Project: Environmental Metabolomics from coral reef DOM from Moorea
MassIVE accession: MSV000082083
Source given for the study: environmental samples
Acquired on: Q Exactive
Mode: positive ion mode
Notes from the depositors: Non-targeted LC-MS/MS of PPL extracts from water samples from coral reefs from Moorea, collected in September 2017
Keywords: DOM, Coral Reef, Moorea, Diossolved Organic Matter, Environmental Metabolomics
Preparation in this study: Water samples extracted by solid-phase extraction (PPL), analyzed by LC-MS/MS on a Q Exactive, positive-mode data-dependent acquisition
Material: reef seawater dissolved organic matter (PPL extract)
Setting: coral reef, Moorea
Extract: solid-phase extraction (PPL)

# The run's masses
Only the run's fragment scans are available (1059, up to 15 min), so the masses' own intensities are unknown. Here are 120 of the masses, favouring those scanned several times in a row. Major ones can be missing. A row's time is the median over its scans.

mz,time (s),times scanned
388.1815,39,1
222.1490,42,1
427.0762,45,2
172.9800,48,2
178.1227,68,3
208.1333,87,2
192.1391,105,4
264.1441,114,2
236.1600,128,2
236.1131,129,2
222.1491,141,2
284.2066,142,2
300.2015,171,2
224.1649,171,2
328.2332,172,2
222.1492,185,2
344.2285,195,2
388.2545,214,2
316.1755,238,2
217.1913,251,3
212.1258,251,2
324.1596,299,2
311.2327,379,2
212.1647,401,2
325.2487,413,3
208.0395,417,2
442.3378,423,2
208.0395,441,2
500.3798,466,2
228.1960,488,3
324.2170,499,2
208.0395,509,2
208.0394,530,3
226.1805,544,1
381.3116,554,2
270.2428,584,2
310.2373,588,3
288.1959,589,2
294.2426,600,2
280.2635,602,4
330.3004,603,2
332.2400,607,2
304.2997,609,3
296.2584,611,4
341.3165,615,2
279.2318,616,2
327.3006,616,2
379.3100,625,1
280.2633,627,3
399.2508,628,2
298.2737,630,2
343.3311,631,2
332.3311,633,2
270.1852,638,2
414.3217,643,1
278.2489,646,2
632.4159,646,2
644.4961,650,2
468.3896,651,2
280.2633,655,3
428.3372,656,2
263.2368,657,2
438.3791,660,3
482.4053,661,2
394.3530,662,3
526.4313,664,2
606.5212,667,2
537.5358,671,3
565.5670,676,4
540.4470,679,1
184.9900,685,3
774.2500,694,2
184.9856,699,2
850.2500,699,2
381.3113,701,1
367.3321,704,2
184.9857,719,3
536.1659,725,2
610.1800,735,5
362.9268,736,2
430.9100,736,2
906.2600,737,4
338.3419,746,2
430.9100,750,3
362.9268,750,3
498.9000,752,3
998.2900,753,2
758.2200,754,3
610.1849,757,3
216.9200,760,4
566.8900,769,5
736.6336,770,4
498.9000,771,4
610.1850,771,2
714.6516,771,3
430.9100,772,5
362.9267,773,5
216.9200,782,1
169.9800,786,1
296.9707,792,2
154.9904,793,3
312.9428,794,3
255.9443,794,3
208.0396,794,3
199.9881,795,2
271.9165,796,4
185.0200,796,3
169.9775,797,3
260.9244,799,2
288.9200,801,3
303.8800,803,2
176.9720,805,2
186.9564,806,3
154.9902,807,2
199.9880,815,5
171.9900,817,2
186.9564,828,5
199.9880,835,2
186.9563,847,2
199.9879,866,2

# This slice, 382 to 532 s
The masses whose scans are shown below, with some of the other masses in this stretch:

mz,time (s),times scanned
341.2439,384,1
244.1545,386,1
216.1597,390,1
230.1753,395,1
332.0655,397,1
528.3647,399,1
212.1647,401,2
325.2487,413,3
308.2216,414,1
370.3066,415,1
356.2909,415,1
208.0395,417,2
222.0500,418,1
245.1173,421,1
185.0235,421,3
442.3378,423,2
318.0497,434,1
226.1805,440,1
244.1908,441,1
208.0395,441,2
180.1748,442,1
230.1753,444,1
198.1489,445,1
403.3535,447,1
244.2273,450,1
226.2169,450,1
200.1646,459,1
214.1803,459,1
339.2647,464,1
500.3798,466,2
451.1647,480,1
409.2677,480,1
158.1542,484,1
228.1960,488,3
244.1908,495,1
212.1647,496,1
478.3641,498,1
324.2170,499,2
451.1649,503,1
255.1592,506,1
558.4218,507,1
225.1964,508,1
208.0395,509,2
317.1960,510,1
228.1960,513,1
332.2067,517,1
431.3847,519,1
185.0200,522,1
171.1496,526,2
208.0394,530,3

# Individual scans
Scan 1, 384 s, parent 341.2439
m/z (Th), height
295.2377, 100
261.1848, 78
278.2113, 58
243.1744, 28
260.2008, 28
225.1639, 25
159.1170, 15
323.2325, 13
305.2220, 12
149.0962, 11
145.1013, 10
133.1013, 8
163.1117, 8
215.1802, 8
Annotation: Ion formula C18H33N2O4+; adduct and structure open.
Peak assignments: 323.2325 = C18H31N2O3+ (H2O lost); 305.2220 = C18H29N2O2+ (2 H2O lost); 295.2377 = C17H31N2O2+ (CH2O2 lost); 278.2113 = C17H28NO2+ (CH5NO2 lost); 261.1848 = C17H25O2+; 260.2008 = C17H26NO+; 243.1744 = C17H23O+; 225.1639 = C17H21+; 215.1802 = C16H23+; 163.1117 = C11H15O+ (C7H18N2O3 lost); 159.1170 = C12H15+; 149.0962 = C10H13O+ (C8H20N2O3 lost); 145.1013 = C11H13+; 133.1013 = C10H13+

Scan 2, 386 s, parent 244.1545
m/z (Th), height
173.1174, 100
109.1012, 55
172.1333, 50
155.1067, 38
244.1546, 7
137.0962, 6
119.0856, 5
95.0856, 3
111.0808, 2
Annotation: Ion formula C12H22NO4+; adduct and structure open.
Peak assignments: 244.1546 = C12H22NO4+ (precursor); 173.1174 = C9H17O3+ (C3H5NO lost); 172.1333 = C9H18NO2+ (C3H4O2 lost); 155.1067 = C9H15O2+ (C3H7NO2 lost); 137.0962 = C9H13O+ (C3H9NO3 lost); 119.0856 = C9H11+; 109.1012 = C8H13+ (C4H9NO4 lost)

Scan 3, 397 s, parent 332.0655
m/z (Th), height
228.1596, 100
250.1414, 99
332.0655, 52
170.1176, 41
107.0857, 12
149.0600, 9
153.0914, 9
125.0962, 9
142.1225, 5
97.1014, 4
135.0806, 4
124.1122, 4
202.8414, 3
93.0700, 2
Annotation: Ion formula probably C15H16ClNNaO4+. Another ion of the same compound would help confirm this. Some main peaks are unassigned, so the spectrum may be mixed.

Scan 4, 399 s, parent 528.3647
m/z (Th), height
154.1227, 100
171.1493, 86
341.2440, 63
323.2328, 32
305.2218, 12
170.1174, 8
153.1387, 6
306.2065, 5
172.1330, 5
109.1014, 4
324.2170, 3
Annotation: Tentative formulas, best first: C27H50N3O7+ 0.22. Fragments with one fitting formula: 171.1493 C9H19N2O+, 154.1227 C9H16NO+, 153.1387 C9H17N2+.

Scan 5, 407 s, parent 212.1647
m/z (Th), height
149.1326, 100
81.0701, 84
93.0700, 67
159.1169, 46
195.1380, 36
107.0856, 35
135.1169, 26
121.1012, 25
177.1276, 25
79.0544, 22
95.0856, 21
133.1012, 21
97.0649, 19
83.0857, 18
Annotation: Ion formula C12H22NO2+; adduct and structure open.
Peak assignments: 195.1380 = C12H19O2+ (NH3 lost); 177.1276 = C12H17O+ (H2O + NH3 lost); 159.1169 = C12H15+ (2 H2O + NH3 lost); 149.1326 = C11H17+ (CH5NO2 lost); 135.1169 = C10H15+ (C2H7NO2 lost); 133.1012 = C10H13+; 121.1012 = C9H13+ (C3H9NO2 lost); 107.0856 = C8H11+ (C4H11NO2 lost); 97.0649 = C6H9O+ (C6H13NO lost); 95.0856 = C7H11+ (C5H11NO2 lost); 93.0700 = C7H9+ (C5H13NO2 lost); 83.0857 = C6H11+ (C6H11NO2 lost); 81.0701 = C6H9+ (C6H13NO2 lost); 79.0544 = C6H7+ (C6H15NO2 lost)

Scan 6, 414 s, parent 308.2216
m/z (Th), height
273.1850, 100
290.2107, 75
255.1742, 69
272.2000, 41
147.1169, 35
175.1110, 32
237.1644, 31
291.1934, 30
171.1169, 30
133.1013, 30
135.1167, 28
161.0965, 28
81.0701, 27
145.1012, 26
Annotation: Ion formula C18H30NO3+; adduct and structure open.
Peak assignments: 290.2107 = C18H28NO2+ (H2O lost); 273.1850 = C18H25O2+ (H2O + NH3 lost); 272.2000 = C18H26NO+ (2 H2O lost); 255.1742 = C18H23O+ (2 H2O + NH3 lost); 237.1644 = C18H21+; 175.1110 = C12H15O+ (C6H15NO2 lost); 161.0965 = C11H13O+ (C7H17NO2 lost); 147.1169 = C11H15+ (C7H15NO3 lost); 145.1012 = C11H13+ (C7H17NO3 lost); 135.1167 = C10H15+ (C8H15NO3 lost); 133.1013 = C10H13+ (C8H17NO3 lost); 81.0701 = C6H9+

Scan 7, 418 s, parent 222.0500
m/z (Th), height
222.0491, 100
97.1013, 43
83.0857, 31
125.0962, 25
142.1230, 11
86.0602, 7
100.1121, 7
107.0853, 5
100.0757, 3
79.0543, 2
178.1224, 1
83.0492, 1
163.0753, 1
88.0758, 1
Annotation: Tentatively 8-bromooctanamide, NC(=O)CCCCCCCBr (C8H16BrNO, [M+H]+).
Possible structures for C8H16BrNO [M+H]+ (probability): 8-bromooctanamide, NC(=O)CCCCCCCBr: 0.51; none of these: 0.49
Peak assignments: 222.0491 = C8H17BrNO+ (precursor); 142.1230 = C8H16NO+ (HBr lost); 107.0853 = C8H11+; 100.1121 = C6H14N+ (C2H3BrO lost); 100.0757 = C5H10NO+ (C3H7Br lost); 97.1013 = C7H13+ (CH4BrNO lost); 86.0602 = C4H8NO+ (C4H9Br lost); 83.0857 = C6H11+ (C2H6BrNO lost)

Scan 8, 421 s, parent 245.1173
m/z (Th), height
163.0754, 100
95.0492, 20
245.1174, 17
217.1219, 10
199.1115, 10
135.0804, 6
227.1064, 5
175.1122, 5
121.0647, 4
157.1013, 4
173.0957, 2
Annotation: Ion formula C15H17O3+; adduct and structure open.
Peak assignments: 245.1174 = C15H17O3+ (precursor); 227.1064 = C15H15O2+ (H2O lost); 217.1219 = C14H17O2+ (CO lost); 199.1115 = C14H15O+ (CH2O2 lost); 175.1122 = C12H15O+ (C3H2O2 lost); 163.0754 = C10H11O2+ (C5H6O lost); 135.0804 = C9H11O+ (C6H6O2 lost); 95.0492 = C6H7O+ (C9H10O2 lost)

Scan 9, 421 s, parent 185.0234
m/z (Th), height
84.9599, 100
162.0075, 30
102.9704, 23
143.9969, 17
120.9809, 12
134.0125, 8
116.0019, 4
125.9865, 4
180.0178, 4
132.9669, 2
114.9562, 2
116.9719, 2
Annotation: Likely calcium adduct ion: CaC5H9N2O3+.

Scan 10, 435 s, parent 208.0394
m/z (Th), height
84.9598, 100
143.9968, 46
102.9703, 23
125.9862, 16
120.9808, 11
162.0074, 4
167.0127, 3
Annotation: Likely calcium adduct ion: CaC7H10N3O2+.

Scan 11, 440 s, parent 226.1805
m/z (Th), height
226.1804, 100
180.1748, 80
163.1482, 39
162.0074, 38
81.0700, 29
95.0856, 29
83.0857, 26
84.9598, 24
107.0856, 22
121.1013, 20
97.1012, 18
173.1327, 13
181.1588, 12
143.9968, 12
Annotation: Ion formula C13H24NO2+; adduct and structure open.
Possible structures (probability): 13-amino-13-oxotridecanoic acid, NC(=O)CCCCCCCCCCCC(=O)O as [M+H-H2O]+ (in silico): 0.07; 12-cyanododecanoic acid, N#CCCCCCCCCCCCC(=O)O as [M+H]+: 0.04; none of these: 0.89
Peak assignments: 226.1804 = C13H24NO2+ (precursor); 181.1588 = C12H21O+ (CH3NO lost); 180.1748 = C12H22N+ (CH2O2 lost); 173.1327 = C13H17+ (2 H2O + NH3 lost); 163.1482 = C12H19+ (CH5NO2 lost); 121.1013 = C9H13+ (C4H11NO2 lost); 107.0856 = C8H11+ (C5H13NO2 lost); 97.1012 = C7H13+ (C6H11NO2 lost); 95.0856 = C7H11+ (C6H13NO2 lost); 83.0857 = C6H11+ (C7H13NO2 lost); 81.0700 = C6H9+ (C7H15NO2 lost)

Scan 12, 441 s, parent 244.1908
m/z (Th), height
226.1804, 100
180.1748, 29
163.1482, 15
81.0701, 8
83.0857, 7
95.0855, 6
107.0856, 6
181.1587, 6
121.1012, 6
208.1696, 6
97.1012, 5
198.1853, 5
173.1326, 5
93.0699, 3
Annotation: Ion C13H26NO3+, likely [M+H]+ of C13H25NO3; structure open. Class: Fatty Acyls.
Possible structures for C13H25NO3 [M+H]+ (probability): 13-amino-13-oxotridecanoic acid, NC(=O)CCCCCCCCCCCC(=O)O (in silico): 0.21; none of these: 0.79
Peak assignments: 226.1804 = C13H24NO2+ (H2O lost); 208.1696 = C13H22NO+ (2 H2O lost); 198.1853 = C12H24NO+ (CH2O2 lost); 181.1587 = C12H21O+ (CH5NO2 lost); 180.1748 = C12H22N+ (CH2O2 + H2O lost); 173.1326 = C13H17+; 163.1482 = C12H19+; 121.1012 = C9H13+; 107.0856 = C8H11+; 97.1012 = C7H13+ (C6H13NO3 lost); 95.0855 = C7H11+ (C6H15NO3 lost); 83.0857 = C6H11+ (C7H15NO3 lost); 81.0701 = C6H9+ (C7H17NO3 lost)

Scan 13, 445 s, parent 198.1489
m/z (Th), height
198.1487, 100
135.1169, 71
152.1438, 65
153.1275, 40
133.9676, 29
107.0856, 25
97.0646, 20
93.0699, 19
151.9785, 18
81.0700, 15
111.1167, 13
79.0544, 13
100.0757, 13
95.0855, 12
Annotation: Ion formula C11H20NO2+; adduct and structure open.
Peak assignments: 198.1487 = C11H20NO2+ (precursor); 153.1275 = C10H17O+ (CH3NO lost); 152.1438 = C10H18N+ (CH2O2 lost); 135.1169 = C10H15+ (CH5NO2 lost); 111.1167 = C8H15+ (C3H5NO2 lost); 107.0856 = C8H11+ (C3H9NO2 lost); 100.0757 = C5H10NO+ (C6H10O lost); 97.0646 = C6H9O+ (C5H11NO lost); 95.0855 = C7H11+ (C4H9NO2 lost); 93.0699 = C7H9+ (C4H11NO2 lost); 81.0700 = C6H9+ (C5H11NO2 lost); 79.0544 = C6H7+ (C5H13NO2 lost)

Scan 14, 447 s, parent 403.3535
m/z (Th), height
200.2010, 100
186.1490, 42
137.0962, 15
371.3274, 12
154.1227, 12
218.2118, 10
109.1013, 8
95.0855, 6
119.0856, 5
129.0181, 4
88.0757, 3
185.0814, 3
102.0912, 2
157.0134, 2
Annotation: Tentative formulas, best first: C22H47N2O4+ 0.86. Under C22H47N2O4+: fragment formulas: 371.3274 C21H43N2O3+, 218.2118 C12H28NO2+, 200.2010 C12H26NO+, 186.1490 C10H20NO2+, 154.1227 C9H16NO+, 137.0962 C9H13O+, 129.0181 C5H5O4+, 119.0856 C9H11+, 109.1013 C8H13+, 95.0855 C7H11+. Mass differences fit CH4O to 371.3274.

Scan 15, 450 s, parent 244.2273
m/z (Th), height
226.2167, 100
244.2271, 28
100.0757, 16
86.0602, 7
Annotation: Ion C14H30NO2+, likely [M+H]+ of C14H29NO2; structure open.
Peak assignments: 244.2271 = C14H30NO2+ (precursor); 226.2167 = C14H28NO+ (H2O lost); 100.0757 = C5H10NO+ (C9H20O lost); 86.0602 = C4H8NO+ (C10H22O lost)

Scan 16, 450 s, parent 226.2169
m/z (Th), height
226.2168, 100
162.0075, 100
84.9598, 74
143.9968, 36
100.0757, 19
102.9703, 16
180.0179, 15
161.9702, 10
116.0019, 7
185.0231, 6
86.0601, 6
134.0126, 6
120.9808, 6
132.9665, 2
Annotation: Ion formula C14H28NO+; adduct and structure open. Another ion of the same compound would help confirm this. Some main peaks are unassigned, so the spectrum may be mixed.

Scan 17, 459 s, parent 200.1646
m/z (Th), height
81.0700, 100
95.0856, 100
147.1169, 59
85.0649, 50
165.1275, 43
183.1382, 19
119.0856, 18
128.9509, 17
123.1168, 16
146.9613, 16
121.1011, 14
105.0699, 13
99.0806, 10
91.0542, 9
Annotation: Ion formula C11H22NO2+; adduct and structure open.
Peak assignments: 183.1382 = C11H19O2+ (NH3 lost); 165.1275 = C11H17O+ (H2O + NH3 lost); 147.1169 = C11H15+ (2 H2O + NH3 lost); 123.1168 = C9H15+ (C2H7NO2 lost); 121.1011 = C9H13+; 119.0856 = C9H11+; 105.0699 = C8H9+; 99.0806 = C6H11O+ (C5H11NO lost); 95.0856 = C7H11+ (C4H11NO2 lost); 91.0542 = C7H7+; 85.0649 = C5H9O+ (C6H13NO lost); 81.0700 = C6H9+ (C5H13NO2 lost)

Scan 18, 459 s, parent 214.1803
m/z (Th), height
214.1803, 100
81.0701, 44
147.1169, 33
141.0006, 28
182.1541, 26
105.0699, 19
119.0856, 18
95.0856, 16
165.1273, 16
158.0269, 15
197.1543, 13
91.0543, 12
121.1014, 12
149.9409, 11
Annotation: Ion C12H24NO2+, likely [M+H]+ of C12H23NO2; structure open.
Peak assignments: 214.1803 = C12H24NO2+ (precursor); 197.1543 = C12H21O2+ (NH3 lost); 182.1541 = C11H20NO+ (CH4O lost); 165.1273 = C11H17O+; 147.1169 = C11H15+; 121.1014 = C9H13+; 119.0856 = C9H11+; 105.0699 = C8H9+; 95.0856 = C7H11+ (C5H13NO2 lost); 91.0543 = C7H7+; 81.0701 = C6H9+ (C6H15NO2 lost)

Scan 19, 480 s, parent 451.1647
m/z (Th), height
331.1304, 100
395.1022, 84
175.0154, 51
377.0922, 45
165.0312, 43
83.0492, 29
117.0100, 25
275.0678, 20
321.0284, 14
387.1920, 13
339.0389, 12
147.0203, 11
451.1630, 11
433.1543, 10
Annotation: Tentative formulas, best first: C19H33O8P2+ 0.62. Top candidate: [M+H]+ of C19H32O8P2. Under C19H33O8P2+: fragment formulas: 433.1543 C19H31O7P2+, 395.1022 C15H25O8P2+, 377.0922 C15H23O7P2+, 339.0389 C11H17O8P2+, 321.0284 C11H15O7P2+, 175.0154 C6H8O4P+, 165.0312 C5H10O4P+, 147.0203 C5H8O3P+, 83.0492 C5H7O+. Mass differences fit H2O to 433.1543, C4H8 to 395.1022.

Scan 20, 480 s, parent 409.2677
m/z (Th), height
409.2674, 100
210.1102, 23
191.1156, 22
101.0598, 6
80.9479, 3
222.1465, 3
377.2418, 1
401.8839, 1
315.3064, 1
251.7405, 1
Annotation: Tentative formulas, best first: C20H38N2NaO5+ 0.10. Fragments with one fitting formula: 101.0598 C5H9O2+.

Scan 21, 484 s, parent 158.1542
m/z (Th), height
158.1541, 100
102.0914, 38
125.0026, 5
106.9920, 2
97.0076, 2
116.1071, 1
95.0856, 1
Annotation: Ion formula C9H20NO+; adduct and structure open.
Peak assignments: 158.1541 = C9H20NO+ (precursor); 102.0914 = C5H12NO+ (C4H8 lost)

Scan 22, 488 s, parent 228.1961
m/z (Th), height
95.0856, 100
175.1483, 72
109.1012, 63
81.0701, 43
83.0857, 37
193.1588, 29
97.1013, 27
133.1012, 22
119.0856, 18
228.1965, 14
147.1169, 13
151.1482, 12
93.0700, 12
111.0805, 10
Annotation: Ion formula C13H26NO2+; adduct and structure open.
Peak assignments: 228.1965 = C13H26NO2+ (precursor); 193.1588 = C13H21O+ (H2O + NH3 lost); 175.1483 = C13H19+ (2 H2O + NH3 lost); 151.1482 = C11H19+ (C2H7NO2 lost); 147.1169 = C11H15+; 133.1012 = C10H13+; 119.0856 = C9H11+; 111.0805 = C7H11O+ (C6H15NO lost); 109.1012 = C8H13+ (C5H13NO2 lost); 97.1013 = C7H13+ (C6H13NO2 lost); 95.0856 = C7H11+ (C6H15NO2 lost); 93.0700 = C7H9+; 83.0857 = C6H11+ (C7H15NO2 lost); 81.0701 = C6H9+ (C7H17NO2 lost)

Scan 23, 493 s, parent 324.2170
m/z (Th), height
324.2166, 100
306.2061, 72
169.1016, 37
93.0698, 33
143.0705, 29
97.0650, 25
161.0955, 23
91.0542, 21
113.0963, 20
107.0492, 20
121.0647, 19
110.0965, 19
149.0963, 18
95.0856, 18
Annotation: Ion formula C18H30NO4+; adduct and structure open.
Peak assignments: 324.2166 = C18H30NO4+ (precursor); 306.2061 = C18H28NO3+ (H2O lost); 169.1016 = C13H13+; 161.0955 = C11H13O+ (C7H17NO3 lost); 149.0963 = C10H13O+ (C8H17NO3 lost); 143.0705 = C7H11O3+ (C11H19NO lost); 121.0647 = C8H9O+; 113.0963 = C7H13O+; 110.0965 = C7H12N+; 107.0492 = C7H7O+; 97.0650 = C6H9O+; 95.0856 = C7H11+; 93.0698 = C7H9+; 91.0542 = C7H7+

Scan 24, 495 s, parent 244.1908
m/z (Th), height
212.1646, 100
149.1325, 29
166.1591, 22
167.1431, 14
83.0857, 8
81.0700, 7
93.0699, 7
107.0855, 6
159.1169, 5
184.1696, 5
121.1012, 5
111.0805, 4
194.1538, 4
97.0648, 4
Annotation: Ion C13H26NO3+, likely [M+H]+ of C13H25NO3; structure open. Class: Fatty Acyls.
Peak assignments: 212.1646 = C12H22NO2+ (CH4O lost); 194.1538 = C12H20NO+; 184.1696 = C11H22NO+ (C2H4O2 lost); 167.1431 = C11H19O+ (C2H7NO2 lost); 166.1591 = C11H20N+ (C2H6O3 lost); 159.1169 = C12H15+; 149.1325 = C11H17+; 121.1012 = C9H13+; 111.0805 = C7H11O+ (C6H15NO2 lost); 107.0855 = C8H11+; 97.0648 = C6H9O+ (C7H17NO2 lost); 93.0699 = C7H9+; 83.0857 = C6H11+ (C7H15NO3 lost); 81.0700 = C6H9+ (C7H17NO3 lost)

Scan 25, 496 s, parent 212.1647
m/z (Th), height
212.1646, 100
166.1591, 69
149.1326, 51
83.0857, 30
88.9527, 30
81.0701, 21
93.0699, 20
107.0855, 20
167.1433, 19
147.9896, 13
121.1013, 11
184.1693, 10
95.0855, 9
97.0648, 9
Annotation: Ion formula C12H22NO2+; adduct and structure open.
Peak assignments: 212.1646 = C12H22NO2+ (precursor); 184.1693 = C11H22NO+ (CO lost); 167.1433 = C11H19O+ (CH3NO lost); 166.1591 = C11H20N+ (CH2O2 lost); 149.1326 = C11H17+ (CH5NO2 lost); 121.1013 = C9H13+ (C3H9NO2 lost); 107.0855 = C8H11+ (C4H11NO2 lost); 97.0648 = C6H9O+ (C6H13NO lost); 95.0855 = C7H11+ (C5H11NO2 lost); 93.0699 = C7H9+ (C5H13NO2 lost); 83.0857 = C6H11+ (C6H11NO2 lost); 81.0701 = C6H9+ (C6H13NO2 lost)

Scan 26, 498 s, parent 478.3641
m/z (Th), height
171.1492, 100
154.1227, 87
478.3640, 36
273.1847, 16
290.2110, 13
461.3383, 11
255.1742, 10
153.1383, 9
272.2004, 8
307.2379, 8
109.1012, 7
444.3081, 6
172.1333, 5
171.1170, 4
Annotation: Ion C27H48N3O4+, likely [M+H]+ of C27H47N3O4; structure open.
Peak assignments: 478.3640 = C27H48N3O4+ (precursor); 461.3383 = C27H45N2O4+ (NH3 lost); 307.2379 = C18H31N2O2+ (C9H17NO2 lost); 290.2110 = C18H28NO2+ (C9H20N2O2 lost); 273.1847 = C18H25O2+; 272.2004 = C18H26NO+; 255.1742 = C18H23O+; 172.1333 = C9H18NO2+; 171.1492 = C9H19N2O+; 171.1170 = C13H15+; 154.1227 = C9H16NO+; 153.1383 = C9H17N2+; 109.1012 = C8H13+

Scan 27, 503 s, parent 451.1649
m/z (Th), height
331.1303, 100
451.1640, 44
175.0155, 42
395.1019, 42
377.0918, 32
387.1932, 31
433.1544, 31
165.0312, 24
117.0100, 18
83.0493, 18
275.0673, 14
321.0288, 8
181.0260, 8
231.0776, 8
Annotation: Tentative formulas, best first: C19H33O8P2+ 0.66. Top candidate: [M+H]+ of C19H32O8P2. Under C19H33O8P2+: fragment formulas: 433.1544 C19H31O7P2+, 395.1019 C15H25O8P2+, 377.0918 C15H23O7P2+, 321.0288 C11H15O7P2+, 231.0776 C10H16O4P+, 181.0260 C5H10O5P+, 175.0155 C6H8O4P+, 165.0312 C5H10O4P+, 83.0493 C5H7O+. Mass differences fit H2O to 433.1544, C4H8 to 395.1019.

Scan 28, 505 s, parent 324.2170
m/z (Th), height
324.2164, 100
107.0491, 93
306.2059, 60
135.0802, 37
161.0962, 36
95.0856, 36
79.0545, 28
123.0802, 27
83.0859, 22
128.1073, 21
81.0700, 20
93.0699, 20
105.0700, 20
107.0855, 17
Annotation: Ion formula C18H30NO4+; adduct and structure open.
Peak assignments: 324.2164 = C18H30NO4+ (precursor); 306.2059 = C18H28NO3+ (H2O lost); 161.0962 = C11H13O+ (C7H17NO3 lost); 135.0802 = C9H11O+ (C9H19NO3 lost); 128.1073 = C7H14NO+ (C11H16O3 lost); 123.0802 = C8H11O+; 107.0855 = C8H11+; 107.0491 = C7H7O+; 105.0700 = C8H9+; 95.0856 = C7H11+; 93.0699 = C7H9+; 83.0859 = C6H11+; 81.0700 = C6H9+; 79.0545 = C6H7+

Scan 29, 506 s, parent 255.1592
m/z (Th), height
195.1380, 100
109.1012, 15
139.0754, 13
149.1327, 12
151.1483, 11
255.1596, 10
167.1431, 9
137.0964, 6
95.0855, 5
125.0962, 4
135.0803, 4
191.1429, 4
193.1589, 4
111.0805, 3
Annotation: Ion formula C14H23O4+; adduct and structure open.
Peak assignments: 255.1596 = C14H23O4+ (precursor); 195.1380 = C12H19O2+ (C2H4O2 lost); 191.1429 = C13H19O+ (CH2O2 + H2O lost); 167.1431 = C11H19O+ (C3H4O3 lost); 151.1483 = C11H19+ (C3H4O4 lost); 149.1327 = C11H17+ (C3H6O4 lost); 139.0754 = C8H11O2+ (C6H12O2 lost); 137.0964 = C9H13O+ (C5H10O3 lost); 135.0803 = C9H11O+ (C5H12O3 lost); 125.0962 = C8H13O+ (C6H10O3 lost); 109.1012 = C8H13+ (C6H10O4 lost); 95.0855 = C7H11+ (C7H12O4 lost)

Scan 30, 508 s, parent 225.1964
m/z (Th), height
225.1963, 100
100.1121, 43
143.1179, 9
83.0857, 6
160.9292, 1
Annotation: C13H24N2O, seen as [M+H]+; assigned to Dicyclohexylurea, O=C(NC1CCCCC1)NC1CCCCC1. Class: Organic carbonic acids and derivatives.
Possible structures for C13H24N2O [M+H]+ (probability): Dicyclohexylurea, O=C(NC1CCCCC1)NC1CCCCC1: 0.98; none of these: 0.02
Peak assignments: 225.1963 = C13H25N2O+ (precursor); 143.1179 = C7H15N2O+ from *NC(=O)NC1CCCCC1; 100.1121 = C6H14N+ from *NC1CCCCC1; 83.0857 = C6H11+ from *C1CCCCC1

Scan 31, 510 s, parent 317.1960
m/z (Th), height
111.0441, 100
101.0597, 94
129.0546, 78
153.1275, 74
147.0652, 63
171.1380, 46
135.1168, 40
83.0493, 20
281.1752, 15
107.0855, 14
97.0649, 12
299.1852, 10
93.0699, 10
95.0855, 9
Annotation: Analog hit: 3-hydroxydecanoyl glutamic acid | CCCCCCCC(O)CC(=O)NC(CCC(=O)O)C(=O)O | [M+H]+ | delta -0.9952 | +CH -N. Formula C16H28O6, [M+H]+. Treat the relationship as a lead only.
Peak assignments: 299.1852 = C16H27O5+ (H2O lost); 281.1752 = C16H25O4+ (2 H2O lost); 153.1275 = C10H17O+ (C6H12O5 lost); 147.0652 = C6H11O4+ (C10H18O2 lost); 135.1168 = C10H15+ (C6H14O6 lost); 129.0546 = C6H9O3+ (C10H20O3 lost); 107.0855 = C8H11+; 101.0597 = C5H9O2+; 97.0649 = C6H9O+; 95.0855 = C7H11+; 93.0699 = C7H9+; 83.0493 = C5H7O+

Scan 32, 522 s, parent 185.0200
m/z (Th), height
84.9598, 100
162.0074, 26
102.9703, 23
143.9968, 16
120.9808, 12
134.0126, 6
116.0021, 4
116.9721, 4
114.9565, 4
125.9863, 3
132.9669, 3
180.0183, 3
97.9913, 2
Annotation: Likely inorganic or metal-containing ion.

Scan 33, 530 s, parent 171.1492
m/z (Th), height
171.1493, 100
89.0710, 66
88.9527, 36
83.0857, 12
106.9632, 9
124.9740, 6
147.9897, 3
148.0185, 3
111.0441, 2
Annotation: Ion C9H19N2O+, likely [M+H]+ of C9H18N2O; structure open.
Peak assignments: 171.1493 = C9H19N2O+ (precursor); 89.0710 = C3H9N2O+ (C6H10 lost); 83.0857 = C6H11+ (C3H8N2O lost)

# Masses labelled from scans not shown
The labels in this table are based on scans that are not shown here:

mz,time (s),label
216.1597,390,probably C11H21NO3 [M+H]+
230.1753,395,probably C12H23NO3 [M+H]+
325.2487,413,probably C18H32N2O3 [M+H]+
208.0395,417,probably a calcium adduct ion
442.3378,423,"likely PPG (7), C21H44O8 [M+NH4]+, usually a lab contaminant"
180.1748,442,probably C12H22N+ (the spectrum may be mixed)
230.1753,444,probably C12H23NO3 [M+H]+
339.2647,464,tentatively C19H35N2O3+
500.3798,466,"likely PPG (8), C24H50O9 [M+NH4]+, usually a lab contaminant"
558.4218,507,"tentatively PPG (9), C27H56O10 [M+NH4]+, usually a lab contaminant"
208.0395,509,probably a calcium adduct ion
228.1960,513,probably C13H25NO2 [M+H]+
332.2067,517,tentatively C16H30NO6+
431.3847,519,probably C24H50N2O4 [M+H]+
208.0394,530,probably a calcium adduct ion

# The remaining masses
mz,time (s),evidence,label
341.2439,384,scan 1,C18H33N2O4+
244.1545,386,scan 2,C12H22NO4+
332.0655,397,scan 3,tentatively C15H16ClNNaO4+ (the spectrum may be mixed)
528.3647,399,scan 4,unknown
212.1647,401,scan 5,C12H22NO2+
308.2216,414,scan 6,C18H30NO3+
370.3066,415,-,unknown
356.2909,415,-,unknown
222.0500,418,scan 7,"tentatively 8-bromooctanamide, C8H16BrNO [M+H]+"
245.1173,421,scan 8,C15H17O3+
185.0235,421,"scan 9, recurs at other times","probably a calcium adduct ion (perhaps background, or a peak's tail)"
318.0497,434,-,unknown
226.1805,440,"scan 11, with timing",probably [M+H-H2O]+ of the molecule that gives 244.1908 (C13H25NO3)
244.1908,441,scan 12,probably C13H25NO3 [M+H]+
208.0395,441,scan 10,probably a calcium adduct ion
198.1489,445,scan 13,C11H20NO2+
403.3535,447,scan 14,unknown
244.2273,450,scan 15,probably C14H29NO2 [M+H]+
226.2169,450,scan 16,probably C14H28NO+ (the spectrum may be mixed)
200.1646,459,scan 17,C11H22NO2+
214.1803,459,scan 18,probably C12H23NO2 [M+H]+
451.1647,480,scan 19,unknown
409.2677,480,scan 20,unknown
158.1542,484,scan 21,C9H20NO+
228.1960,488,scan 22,C13H26NO2+
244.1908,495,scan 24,probably C13H25NO3 [M+H]+
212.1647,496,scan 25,C12H22NO2+
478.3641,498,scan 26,probably C27H47N3O4 [M+H]+
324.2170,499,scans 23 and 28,C18H30NO4+
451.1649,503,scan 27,unknown
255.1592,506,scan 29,C14H23O4+
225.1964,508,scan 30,"Dicyclohexylurea, C13H24N2O [M+H]+, usually a lab contaminant"
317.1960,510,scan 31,probably C16H28O6 [M+H]+
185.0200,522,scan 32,probably an inorganic or metal-containing ion
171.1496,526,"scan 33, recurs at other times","probably C9H18N2O [M+H]+ (perhaps background, or a peak's tail)"

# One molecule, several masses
- At 441 s, 2 masses probably come from one molecule, C13H25NO3: 244.1908 [M+H]+ and 226.1805 [M+H-H2O]+.